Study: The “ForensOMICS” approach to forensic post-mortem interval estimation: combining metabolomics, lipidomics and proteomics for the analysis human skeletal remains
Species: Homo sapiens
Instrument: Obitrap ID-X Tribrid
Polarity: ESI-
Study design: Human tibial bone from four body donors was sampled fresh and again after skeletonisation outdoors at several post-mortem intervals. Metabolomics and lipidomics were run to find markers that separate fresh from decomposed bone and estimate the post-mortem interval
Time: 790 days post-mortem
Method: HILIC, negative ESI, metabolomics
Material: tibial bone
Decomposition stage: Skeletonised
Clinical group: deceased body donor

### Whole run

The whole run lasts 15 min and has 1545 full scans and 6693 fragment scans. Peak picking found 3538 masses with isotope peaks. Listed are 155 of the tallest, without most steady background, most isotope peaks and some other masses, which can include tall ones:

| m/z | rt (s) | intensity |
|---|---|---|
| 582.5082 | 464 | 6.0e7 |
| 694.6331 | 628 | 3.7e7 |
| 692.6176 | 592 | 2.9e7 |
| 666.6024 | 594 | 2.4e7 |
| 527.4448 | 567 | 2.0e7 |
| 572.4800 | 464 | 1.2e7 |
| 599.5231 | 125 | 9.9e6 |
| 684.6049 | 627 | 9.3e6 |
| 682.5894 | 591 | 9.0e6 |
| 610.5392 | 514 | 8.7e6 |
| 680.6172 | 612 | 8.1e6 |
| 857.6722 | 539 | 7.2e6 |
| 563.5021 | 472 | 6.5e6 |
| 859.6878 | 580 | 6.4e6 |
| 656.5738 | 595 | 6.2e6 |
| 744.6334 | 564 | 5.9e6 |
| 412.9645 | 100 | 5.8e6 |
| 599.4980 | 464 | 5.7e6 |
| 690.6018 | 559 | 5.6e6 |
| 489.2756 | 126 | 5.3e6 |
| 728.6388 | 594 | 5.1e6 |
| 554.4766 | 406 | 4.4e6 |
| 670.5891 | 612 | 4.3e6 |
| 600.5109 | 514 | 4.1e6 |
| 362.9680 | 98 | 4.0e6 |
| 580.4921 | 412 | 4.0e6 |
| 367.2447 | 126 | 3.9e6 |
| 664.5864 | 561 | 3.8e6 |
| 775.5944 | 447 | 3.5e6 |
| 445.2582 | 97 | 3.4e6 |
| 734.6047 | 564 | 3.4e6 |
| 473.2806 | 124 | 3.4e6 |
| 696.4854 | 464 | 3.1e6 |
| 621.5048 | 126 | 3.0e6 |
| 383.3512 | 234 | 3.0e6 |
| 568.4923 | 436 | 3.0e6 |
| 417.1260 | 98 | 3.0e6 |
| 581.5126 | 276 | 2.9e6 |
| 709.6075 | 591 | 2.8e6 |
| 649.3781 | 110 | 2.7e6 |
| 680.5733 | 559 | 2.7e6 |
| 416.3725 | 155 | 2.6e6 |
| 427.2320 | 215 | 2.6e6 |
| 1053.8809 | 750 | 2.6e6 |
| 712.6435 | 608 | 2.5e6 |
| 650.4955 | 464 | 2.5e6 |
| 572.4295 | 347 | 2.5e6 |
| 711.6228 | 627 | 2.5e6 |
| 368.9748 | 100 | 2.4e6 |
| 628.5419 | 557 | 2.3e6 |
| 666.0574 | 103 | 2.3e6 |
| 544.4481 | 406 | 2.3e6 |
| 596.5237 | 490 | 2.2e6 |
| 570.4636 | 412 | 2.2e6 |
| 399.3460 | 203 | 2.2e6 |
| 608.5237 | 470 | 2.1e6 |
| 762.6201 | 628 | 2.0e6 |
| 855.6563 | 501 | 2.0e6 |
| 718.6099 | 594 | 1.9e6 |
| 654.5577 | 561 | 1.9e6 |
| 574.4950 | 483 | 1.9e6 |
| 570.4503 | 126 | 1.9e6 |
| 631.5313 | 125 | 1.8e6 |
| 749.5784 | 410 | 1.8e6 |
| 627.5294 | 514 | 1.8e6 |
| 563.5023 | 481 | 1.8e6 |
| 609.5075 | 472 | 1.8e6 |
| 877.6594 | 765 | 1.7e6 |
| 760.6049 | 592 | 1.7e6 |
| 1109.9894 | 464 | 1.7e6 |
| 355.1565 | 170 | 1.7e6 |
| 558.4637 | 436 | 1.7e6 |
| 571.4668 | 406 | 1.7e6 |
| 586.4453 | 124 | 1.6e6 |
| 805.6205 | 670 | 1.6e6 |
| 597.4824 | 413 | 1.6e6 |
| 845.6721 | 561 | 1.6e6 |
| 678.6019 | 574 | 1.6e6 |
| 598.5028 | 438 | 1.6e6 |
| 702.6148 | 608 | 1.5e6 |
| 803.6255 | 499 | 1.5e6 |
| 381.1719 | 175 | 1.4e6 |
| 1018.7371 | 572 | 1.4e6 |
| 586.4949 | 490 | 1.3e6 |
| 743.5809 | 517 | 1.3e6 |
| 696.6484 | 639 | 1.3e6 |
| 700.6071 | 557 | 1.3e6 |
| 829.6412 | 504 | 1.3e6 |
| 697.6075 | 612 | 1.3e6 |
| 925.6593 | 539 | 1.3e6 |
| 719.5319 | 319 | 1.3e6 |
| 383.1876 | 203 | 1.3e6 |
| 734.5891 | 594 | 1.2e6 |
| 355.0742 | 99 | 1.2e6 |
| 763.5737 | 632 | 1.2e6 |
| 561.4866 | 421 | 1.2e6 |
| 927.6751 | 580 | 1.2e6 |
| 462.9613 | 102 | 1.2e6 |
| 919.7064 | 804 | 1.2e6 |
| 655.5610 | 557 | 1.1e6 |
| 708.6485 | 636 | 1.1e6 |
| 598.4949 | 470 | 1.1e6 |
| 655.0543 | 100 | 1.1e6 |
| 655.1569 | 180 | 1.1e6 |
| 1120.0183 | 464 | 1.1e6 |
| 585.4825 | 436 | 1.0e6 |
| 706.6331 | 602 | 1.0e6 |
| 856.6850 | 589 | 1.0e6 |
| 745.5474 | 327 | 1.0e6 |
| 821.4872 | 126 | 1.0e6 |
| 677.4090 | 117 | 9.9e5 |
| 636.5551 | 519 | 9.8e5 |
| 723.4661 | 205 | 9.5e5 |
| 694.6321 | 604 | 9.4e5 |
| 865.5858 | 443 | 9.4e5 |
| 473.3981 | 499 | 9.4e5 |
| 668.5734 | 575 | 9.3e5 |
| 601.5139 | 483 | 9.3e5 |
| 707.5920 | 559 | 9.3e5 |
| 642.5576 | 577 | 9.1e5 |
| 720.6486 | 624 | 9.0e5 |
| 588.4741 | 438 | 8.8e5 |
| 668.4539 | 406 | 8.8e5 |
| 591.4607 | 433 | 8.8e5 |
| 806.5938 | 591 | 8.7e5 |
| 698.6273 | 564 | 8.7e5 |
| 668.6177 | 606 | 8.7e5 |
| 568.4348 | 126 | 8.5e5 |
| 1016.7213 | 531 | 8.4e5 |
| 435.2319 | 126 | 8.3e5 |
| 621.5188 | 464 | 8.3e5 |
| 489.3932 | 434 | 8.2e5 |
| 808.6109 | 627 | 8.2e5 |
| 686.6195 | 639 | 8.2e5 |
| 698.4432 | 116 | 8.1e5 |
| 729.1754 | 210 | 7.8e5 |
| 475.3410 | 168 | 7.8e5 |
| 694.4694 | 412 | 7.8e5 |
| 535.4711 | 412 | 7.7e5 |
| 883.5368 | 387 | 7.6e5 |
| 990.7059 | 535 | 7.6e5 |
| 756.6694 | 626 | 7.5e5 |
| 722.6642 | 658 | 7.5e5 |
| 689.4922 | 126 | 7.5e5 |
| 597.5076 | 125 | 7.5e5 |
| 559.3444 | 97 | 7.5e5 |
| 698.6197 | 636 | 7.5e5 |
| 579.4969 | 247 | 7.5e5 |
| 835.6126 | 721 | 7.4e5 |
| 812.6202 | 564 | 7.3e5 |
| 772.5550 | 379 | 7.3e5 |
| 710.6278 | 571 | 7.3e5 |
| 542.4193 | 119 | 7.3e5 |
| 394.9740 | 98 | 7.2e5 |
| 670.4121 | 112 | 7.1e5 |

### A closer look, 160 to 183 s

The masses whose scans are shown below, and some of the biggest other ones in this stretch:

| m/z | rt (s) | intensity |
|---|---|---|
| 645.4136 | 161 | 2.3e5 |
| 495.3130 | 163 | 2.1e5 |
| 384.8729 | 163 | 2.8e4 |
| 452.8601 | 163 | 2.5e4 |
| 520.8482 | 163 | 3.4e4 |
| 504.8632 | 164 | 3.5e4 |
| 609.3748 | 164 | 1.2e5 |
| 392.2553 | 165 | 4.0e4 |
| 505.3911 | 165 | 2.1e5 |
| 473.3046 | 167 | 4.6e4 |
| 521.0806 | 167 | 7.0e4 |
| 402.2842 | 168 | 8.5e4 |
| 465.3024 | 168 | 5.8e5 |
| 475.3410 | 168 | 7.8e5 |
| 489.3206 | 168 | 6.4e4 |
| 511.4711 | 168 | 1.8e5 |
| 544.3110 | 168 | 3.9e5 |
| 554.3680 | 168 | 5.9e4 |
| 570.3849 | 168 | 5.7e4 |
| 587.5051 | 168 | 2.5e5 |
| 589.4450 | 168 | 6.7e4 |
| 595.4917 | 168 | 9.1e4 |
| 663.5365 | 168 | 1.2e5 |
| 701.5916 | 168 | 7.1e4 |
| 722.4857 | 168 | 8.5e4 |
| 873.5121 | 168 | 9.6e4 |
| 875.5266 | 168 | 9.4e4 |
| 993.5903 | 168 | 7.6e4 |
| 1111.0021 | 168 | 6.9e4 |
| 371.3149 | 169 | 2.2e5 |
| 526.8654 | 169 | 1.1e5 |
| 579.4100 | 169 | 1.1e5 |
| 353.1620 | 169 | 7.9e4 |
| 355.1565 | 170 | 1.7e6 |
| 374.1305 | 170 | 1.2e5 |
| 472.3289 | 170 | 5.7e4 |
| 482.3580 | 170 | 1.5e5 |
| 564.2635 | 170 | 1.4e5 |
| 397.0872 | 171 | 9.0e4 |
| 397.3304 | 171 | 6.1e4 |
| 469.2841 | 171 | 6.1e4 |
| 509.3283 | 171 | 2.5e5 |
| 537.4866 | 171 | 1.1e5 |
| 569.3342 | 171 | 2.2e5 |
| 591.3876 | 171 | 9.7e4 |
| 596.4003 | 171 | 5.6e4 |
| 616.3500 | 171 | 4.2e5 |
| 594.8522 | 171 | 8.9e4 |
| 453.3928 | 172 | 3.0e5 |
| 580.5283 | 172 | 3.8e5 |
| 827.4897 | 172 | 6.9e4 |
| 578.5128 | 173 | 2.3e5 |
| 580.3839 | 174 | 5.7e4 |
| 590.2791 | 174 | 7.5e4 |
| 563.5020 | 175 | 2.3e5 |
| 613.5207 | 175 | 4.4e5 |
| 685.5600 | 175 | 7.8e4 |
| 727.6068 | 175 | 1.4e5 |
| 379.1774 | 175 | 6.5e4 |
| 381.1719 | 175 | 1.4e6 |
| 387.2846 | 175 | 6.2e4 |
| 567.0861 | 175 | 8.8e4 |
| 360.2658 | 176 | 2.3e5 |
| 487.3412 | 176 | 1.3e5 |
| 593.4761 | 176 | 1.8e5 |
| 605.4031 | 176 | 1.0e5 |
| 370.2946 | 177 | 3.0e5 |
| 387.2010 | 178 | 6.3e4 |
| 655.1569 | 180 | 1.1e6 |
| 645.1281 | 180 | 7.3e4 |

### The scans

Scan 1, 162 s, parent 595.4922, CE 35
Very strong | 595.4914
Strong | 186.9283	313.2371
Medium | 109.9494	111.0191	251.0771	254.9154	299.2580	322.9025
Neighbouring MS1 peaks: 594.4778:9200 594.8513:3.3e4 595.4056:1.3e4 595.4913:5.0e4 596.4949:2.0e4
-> Ion formula C36H67O6-; adduct and structure open. This scan alone may not settle the call.

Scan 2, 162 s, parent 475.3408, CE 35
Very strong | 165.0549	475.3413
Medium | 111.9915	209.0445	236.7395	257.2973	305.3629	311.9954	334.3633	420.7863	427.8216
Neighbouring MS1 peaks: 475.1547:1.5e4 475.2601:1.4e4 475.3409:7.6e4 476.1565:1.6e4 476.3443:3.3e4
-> Ion formula C29H47O5-; adduct and structure open. This scan alone may not settle the call.
Peaks: m/z 475.3413 C29H47O5- (precursor); m/z 209.0445 C10H9O5-; m/z 165.0549 C9H9O3-

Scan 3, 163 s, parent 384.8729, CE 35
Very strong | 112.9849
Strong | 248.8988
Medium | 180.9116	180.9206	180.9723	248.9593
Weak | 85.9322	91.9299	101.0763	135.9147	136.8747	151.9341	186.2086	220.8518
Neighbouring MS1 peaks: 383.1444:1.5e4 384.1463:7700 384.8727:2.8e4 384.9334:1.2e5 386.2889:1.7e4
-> Reads as inorganic or metal-containing ion. The spectrum may be mixed.

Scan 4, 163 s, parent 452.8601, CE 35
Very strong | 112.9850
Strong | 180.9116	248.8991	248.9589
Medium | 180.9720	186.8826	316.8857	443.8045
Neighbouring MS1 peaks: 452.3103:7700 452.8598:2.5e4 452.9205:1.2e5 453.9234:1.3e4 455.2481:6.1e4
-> Reads as inorganic or metal-containing ion. The spectrum may be mixed.

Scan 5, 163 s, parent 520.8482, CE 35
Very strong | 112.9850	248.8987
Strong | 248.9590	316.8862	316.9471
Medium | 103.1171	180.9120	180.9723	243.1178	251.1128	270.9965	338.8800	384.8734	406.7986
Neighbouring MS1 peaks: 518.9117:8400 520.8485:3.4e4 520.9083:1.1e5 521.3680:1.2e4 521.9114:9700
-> Reads as inorganic or metal-containing ion. The spectrum may be mixed.

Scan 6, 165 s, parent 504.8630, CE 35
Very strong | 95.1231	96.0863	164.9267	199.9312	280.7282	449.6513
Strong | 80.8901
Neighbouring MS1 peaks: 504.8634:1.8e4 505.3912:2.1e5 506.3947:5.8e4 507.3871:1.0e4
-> Reads as inorganic or metal-containing ion. The spectrum may be mixed.

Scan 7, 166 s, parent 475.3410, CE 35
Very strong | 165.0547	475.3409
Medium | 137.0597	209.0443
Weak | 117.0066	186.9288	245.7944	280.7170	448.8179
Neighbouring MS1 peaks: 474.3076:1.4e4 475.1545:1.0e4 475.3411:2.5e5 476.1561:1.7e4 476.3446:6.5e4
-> Ion formula C29H47O5-; adduct and structure open.
Peaks: m/z 475.3409 C29H47O5- (precursor); m/z 209.0443 C10H9O5-; m/z 165.0547 C9H9O3-; m/z 137.0597 C8H9O2-

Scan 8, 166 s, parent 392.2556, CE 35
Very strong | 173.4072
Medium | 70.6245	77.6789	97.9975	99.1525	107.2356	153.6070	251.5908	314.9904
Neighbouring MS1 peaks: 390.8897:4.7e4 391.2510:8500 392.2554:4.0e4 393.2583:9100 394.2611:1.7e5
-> Best ion formula, uncertain: C19H39NO5P-. This ion alone may not settle the call. Much of the strong signal is not assigned to this ion.

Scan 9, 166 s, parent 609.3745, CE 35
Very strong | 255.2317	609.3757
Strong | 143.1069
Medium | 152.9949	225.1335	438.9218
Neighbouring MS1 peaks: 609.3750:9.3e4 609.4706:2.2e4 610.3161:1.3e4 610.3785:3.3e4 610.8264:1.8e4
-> phosphatidylglycerol (or its isomer BMP); PG 8:0_16:0; C30H59O10P; [M-H]-.
Peaks: m/z 609.3757 C30H58O10P- (precursor); m/z 255.2317 C16H31O2-; m/z 225.1335 C9H21O6-; m/z 152.9949 C3H6O5P-; m/z 143.1069 C8H15O2-

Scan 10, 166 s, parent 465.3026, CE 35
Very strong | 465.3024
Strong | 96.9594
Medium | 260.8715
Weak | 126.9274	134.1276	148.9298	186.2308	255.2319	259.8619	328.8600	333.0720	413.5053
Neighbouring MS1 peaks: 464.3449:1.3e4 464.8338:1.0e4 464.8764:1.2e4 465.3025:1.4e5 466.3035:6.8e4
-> [M-H]- of C27H46O4S; a weak lead is cholesterol sulfate, CC(C)CCCC(C)C1CCC2C3CC=C4CC(OS(=O)(=O)O)CCC4(C)C3CCC12C or something close to it.
Possible structures for C27H46O4S [M-H]- (probability): cholesterol sulfate, CC(C)CCCC(C)C1CCC2C3CC=C4CC(OS(=O)(=O)O)CCC4(C)C3CCC12C (0.28); CC(CCC(C)(C)C)C1CCC2C3CC=C4CC(OS(=O)(=O)O)CCC4(C)C3CCC12C (0.03); none of these (0.69)
Peaks: m/z 465.3024 C27H45O4S- (precursor); m/z 255.2319 C16H31O2-; m/z 96.9594 HO4S-

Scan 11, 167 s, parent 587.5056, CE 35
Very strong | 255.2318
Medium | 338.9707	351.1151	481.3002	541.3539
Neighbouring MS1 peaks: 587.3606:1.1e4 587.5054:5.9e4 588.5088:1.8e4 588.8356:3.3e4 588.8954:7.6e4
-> C38H67O4-; most likely C38H68O4 as [M-H]-. No structure assigned.
Possible structures for C38H68O4 [M-H]- (probability): 9-hexadecanoyloxydocosa-10,13,16-trienoic acid, CCCCCC=CCC=CCC=CC(CCCCCCCC(=O)O)OC(=O)CCCCCCCCCCCCCCC (0.29); none of these (0.71)
Peaks: m/z 255.2318 C16H31O2-

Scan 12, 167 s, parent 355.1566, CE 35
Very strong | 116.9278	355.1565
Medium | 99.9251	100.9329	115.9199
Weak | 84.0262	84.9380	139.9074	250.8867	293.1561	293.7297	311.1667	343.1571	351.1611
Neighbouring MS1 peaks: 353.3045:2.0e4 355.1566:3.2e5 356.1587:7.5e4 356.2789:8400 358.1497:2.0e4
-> Probably not a sample metabolite as such: iron adduct ion, FeC17H31O4-.

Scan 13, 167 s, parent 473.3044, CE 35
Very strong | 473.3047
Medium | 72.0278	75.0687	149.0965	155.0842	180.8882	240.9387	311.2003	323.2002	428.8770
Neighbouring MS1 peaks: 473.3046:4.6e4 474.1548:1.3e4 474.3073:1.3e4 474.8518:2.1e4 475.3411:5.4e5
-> [M-H]- of C32H42O3; best candidate, uncertain: CC(C)(C)c1ccc(O)c(Cc2cc(C(C)(C)C)cc(Cc3cc(C(C)(C)C)ccc3O)c2O)c1.

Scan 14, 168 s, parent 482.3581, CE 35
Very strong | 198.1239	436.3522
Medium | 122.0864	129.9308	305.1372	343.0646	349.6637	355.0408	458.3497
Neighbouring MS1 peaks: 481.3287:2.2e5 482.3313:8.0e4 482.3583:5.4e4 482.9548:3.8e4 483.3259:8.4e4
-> Best ion formula, uncertain: C26H48N3O5-. This scan alone may not settle the call. The spectrum may be mixed.
Peaks: m/z 436.3522 C25H46N3O3- loss of CH2O2; m/z 198.1239 C9H16N3O2-

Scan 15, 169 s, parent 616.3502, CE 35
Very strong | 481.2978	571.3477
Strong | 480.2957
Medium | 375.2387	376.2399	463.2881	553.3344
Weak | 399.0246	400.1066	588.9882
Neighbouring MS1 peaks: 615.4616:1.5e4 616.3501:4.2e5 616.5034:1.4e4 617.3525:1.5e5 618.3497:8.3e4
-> Formula candidates: C34H50NO9- 0.17. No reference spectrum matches.

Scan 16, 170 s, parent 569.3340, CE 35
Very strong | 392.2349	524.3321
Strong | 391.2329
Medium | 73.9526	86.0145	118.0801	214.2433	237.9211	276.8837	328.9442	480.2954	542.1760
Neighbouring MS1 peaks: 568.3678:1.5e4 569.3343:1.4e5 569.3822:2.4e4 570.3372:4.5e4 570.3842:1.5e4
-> Formula candidates: C29H50N2O7P- 0.11. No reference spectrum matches.

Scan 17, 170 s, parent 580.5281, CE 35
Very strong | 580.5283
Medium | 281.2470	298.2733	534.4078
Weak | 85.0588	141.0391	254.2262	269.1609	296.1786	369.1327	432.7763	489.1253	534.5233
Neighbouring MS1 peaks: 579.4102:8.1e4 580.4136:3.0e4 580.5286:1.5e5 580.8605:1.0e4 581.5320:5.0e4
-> Best ion formula, uncertain: C36H70NO4-. This scan alone may not settle the call.
Peaks: m/z 580.5283 C36H70NO4- (precursor); m/z 534.5233 C35H68NO2- loss of CH2O2; m/z 298.2733 C18H36NO2-; m/z 281.2470 C18H33O2-

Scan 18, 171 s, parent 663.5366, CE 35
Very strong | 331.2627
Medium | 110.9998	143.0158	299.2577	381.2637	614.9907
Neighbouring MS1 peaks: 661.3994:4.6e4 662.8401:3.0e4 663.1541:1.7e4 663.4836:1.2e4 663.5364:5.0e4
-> Best ion formula, uncertain: C44H71O4-. This scan alone may not settle the call.
Peaks: m/z 331.2627 C22H35O2-; m/z 299.2577 C18H35O3-

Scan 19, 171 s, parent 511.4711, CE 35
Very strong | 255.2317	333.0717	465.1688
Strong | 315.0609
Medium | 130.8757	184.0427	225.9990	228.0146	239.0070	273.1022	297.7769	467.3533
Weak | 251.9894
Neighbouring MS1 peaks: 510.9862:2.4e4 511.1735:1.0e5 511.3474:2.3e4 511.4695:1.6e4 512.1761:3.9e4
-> Ion formula C32H63O4-; adduct and structure open. Much of the strong signal is not assigned to this ion. The spectrum may be mixed.

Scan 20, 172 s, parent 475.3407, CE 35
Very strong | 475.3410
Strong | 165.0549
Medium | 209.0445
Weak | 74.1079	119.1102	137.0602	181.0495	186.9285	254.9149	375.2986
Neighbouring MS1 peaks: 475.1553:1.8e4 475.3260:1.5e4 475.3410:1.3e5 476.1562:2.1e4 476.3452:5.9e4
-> Ion formula C29H47O5-; adduct and structure open.
Peaks: m/z 475.3410 C29H47O5- (precursor); m/z 209.0445 C10H9O5-; m/z 181.0495 C9H9O4-; m/z 165.0549 C9H9O3-; m/z 137.0602 C8H9O2-

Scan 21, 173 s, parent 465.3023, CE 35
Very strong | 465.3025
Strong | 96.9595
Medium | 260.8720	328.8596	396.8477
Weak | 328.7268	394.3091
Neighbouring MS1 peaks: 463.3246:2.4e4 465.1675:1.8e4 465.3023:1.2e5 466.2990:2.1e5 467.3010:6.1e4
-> [M-H]- of C27H46O4S; a weak lead is cholesterol sulfate, CC(C)CCCC(C)C1CCC2C3CC=C4CC(OS(=O)(=O)O)CCC4(C)C3CCC12C or something close to it.

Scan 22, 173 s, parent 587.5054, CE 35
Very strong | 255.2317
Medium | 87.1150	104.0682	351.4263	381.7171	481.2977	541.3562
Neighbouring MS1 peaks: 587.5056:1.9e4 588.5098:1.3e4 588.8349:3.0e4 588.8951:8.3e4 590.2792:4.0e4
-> Best ion formula, uncertain: C38H67O4-. This scan alone may not settle the call.
Peaks: m/z 255.2317 C16H31O2-

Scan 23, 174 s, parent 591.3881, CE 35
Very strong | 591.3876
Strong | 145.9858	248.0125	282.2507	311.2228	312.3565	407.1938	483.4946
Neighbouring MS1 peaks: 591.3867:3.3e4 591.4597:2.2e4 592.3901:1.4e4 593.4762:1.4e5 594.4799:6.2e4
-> Best ion formula, uncertain: C34H55O8-. This scan alone may not settle the call.

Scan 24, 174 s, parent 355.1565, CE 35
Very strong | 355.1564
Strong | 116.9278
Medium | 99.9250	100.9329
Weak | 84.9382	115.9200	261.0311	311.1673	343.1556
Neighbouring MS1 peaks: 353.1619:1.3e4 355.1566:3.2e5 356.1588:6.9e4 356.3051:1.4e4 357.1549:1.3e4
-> Probably not a sample metabolite as such: iron adduct ion, FeC17H31O4-.

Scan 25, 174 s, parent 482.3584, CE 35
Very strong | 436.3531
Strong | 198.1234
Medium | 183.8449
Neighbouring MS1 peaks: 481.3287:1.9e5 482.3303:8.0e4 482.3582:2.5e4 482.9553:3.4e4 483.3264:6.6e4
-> Best ion formula, uncertain: C26H48N3O5-. The spectrum may be mixed.
Peaks: m/z 436.3531 C25H46N3O3- loss of CH2O2; m/z 198.1234 C9H16N3O2-

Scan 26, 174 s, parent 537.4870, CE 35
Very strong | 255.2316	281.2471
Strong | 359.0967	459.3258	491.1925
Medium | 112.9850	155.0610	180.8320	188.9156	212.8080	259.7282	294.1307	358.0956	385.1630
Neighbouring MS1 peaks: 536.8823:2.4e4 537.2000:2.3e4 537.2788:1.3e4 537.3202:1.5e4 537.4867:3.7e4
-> Ion formula C34H65O4-; adduct and structure open. This scan alone may not settle the call. Much of the strong signal is not assigned to this ion. The spectrum may be mixed.

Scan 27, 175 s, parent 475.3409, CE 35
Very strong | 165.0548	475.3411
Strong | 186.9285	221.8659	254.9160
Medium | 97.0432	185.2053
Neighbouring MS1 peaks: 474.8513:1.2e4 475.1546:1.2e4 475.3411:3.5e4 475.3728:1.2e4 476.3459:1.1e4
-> Best ion formula, uncertain: C29H47O5-. This scan alone may not settle the call. The spectrum may be mixed.

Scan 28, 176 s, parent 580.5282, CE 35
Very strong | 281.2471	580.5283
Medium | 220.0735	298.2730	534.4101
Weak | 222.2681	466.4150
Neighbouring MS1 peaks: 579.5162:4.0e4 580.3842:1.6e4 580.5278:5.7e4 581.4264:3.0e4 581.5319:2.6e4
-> Best ion formula, uncertain: C36H70NO4-. This scan alone may not settle the call.
Peaks: m/z 580.5283 C36H70NO4- (precursor); m/z 298.2730 C18H36NO2-; m/z 281.2471 C18H33O2-

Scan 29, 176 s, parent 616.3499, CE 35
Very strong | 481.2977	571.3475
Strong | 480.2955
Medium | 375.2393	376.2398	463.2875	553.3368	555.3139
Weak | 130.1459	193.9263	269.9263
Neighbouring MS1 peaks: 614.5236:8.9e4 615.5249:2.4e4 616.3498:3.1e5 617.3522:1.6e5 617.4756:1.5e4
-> Formula candidates: C34H50NO9- 0.30. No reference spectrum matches.

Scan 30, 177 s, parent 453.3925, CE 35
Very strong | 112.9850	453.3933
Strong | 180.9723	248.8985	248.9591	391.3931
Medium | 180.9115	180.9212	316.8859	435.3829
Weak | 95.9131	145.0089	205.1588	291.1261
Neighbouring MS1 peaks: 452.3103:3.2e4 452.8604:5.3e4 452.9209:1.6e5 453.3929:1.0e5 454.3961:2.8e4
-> C28H53O4-; most likely C28H54O4 as [M-H]-. No structure assigned. Much of the strong signal is not assigned to this ion. The spectrum may be mixed.

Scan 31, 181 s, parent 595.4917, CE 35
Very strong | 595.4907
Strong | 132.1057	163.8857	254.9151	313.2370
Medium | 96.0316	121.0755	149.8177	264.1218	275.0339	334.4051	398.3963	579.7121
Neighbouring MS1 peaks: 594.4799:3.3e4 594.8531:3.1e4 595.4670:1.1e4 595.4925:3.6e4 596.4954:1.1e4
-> Best ion formula, uncertain: C36H67O6-. This ion alone may not settle the call. The spectrum may be mixed.

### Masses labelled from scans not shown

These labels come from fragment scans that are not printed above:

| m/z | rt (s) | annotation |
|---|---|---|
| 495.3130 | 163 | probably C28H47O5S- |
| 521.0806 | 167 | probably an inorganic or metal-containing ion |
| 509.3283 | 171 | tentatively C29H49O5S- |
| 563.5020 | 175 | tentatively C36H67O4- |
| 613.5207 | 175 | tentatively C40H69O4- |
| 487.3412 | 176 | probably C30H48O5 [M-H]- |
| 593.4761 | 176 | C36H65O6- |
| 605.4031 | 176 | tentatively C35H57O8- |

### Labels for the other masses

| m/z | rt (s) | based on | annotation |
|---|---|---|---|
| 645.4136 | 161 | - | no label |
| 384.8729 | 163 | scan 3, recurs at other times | probably an inorganic or metal-containing ion (perhaps background, or a peak's tail) |
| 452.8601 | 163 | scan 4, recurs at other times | probably an inorganic or metal-containing ion (perhaps background, or a peak's tail) |
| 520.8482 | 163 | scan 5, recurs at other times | probably an inorganic or metal-containing ion (perhaps background, or a peak's tail) |
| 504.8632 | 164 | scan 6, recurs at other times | probably an inorganic or metal-containing ion (perhaps background, or a peak's tail) |
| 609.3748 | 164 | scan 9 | PG 8:0_16:0 or its isomer BMP, C30H59O10P [M-H]- |
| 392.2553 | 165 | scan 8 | tentatively C19H39NO5P- (the spectrum may be mixed) |
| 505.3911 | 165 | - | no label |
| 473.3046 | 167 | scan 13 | tentatively CC(C)(C)c1ccc(O)c(Cc2cc(C(C)(C)C)cc(Cc3cc(C(C)(C)C)ccc3O)c2O)c1, C32H42O3 [M-H]-, usually a lab contaminant |
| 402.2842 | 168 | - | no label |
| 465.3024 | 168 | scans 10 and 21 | tentatively cholesterol sulfate or an isomer, C27H46O4S [M-H]- |
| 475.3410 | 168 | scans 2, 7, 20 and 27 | probably C29H47O5- |
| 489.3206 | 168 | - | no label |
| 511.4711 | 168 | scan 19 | probably C32H63O4- (the spectrum may be mixed) |
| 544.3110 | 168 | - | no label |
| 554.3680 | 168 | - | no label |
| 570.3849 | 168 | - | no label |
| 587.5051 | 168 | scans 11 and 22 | probably C38H68O4 [M-H]- |
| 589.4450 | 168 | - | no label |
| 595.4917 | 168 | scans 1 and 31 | probably C36H67O6- |
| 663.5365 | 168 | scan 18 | tentatively C44H71O4- |
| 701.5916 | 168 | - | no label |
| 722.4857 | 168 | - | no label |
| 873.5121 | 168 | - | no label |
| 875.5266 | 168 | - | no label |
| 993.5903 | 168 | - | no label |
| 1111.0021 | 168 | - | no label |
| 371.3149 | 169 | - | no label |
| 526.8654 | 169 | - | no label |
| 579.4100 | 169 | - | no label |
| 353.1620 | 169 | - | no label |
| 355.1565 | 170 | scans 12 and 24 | probably an iron adduct ion |
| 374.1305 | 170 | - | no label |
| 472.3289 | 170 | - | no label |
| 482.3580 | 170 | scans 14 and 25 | tentatively C26H48N3O5- (the spectrum may be mixed) |
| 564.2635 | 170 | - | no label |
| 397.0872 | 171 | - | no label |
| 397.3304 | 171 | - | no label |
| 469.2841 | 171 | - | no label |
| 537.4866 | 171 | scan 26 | probably C34H65O4- (the spectrum may be mixed) |
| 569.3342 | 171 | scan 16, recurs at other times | no label (perhaps background, or a peak's tail) |
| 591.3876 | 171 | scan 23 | tentatively C34H55O8- |
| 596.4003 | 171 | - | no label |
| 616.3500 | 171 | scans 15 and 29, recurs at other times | no label (perhaps background, or a peak's tail) |
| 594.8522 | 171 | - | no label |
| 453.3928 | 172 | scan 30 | probably C28H54O4 [M-H]- (the spectrum may be mixed) |
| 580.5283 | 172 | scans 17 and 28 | tentatively C36H70NO4- |
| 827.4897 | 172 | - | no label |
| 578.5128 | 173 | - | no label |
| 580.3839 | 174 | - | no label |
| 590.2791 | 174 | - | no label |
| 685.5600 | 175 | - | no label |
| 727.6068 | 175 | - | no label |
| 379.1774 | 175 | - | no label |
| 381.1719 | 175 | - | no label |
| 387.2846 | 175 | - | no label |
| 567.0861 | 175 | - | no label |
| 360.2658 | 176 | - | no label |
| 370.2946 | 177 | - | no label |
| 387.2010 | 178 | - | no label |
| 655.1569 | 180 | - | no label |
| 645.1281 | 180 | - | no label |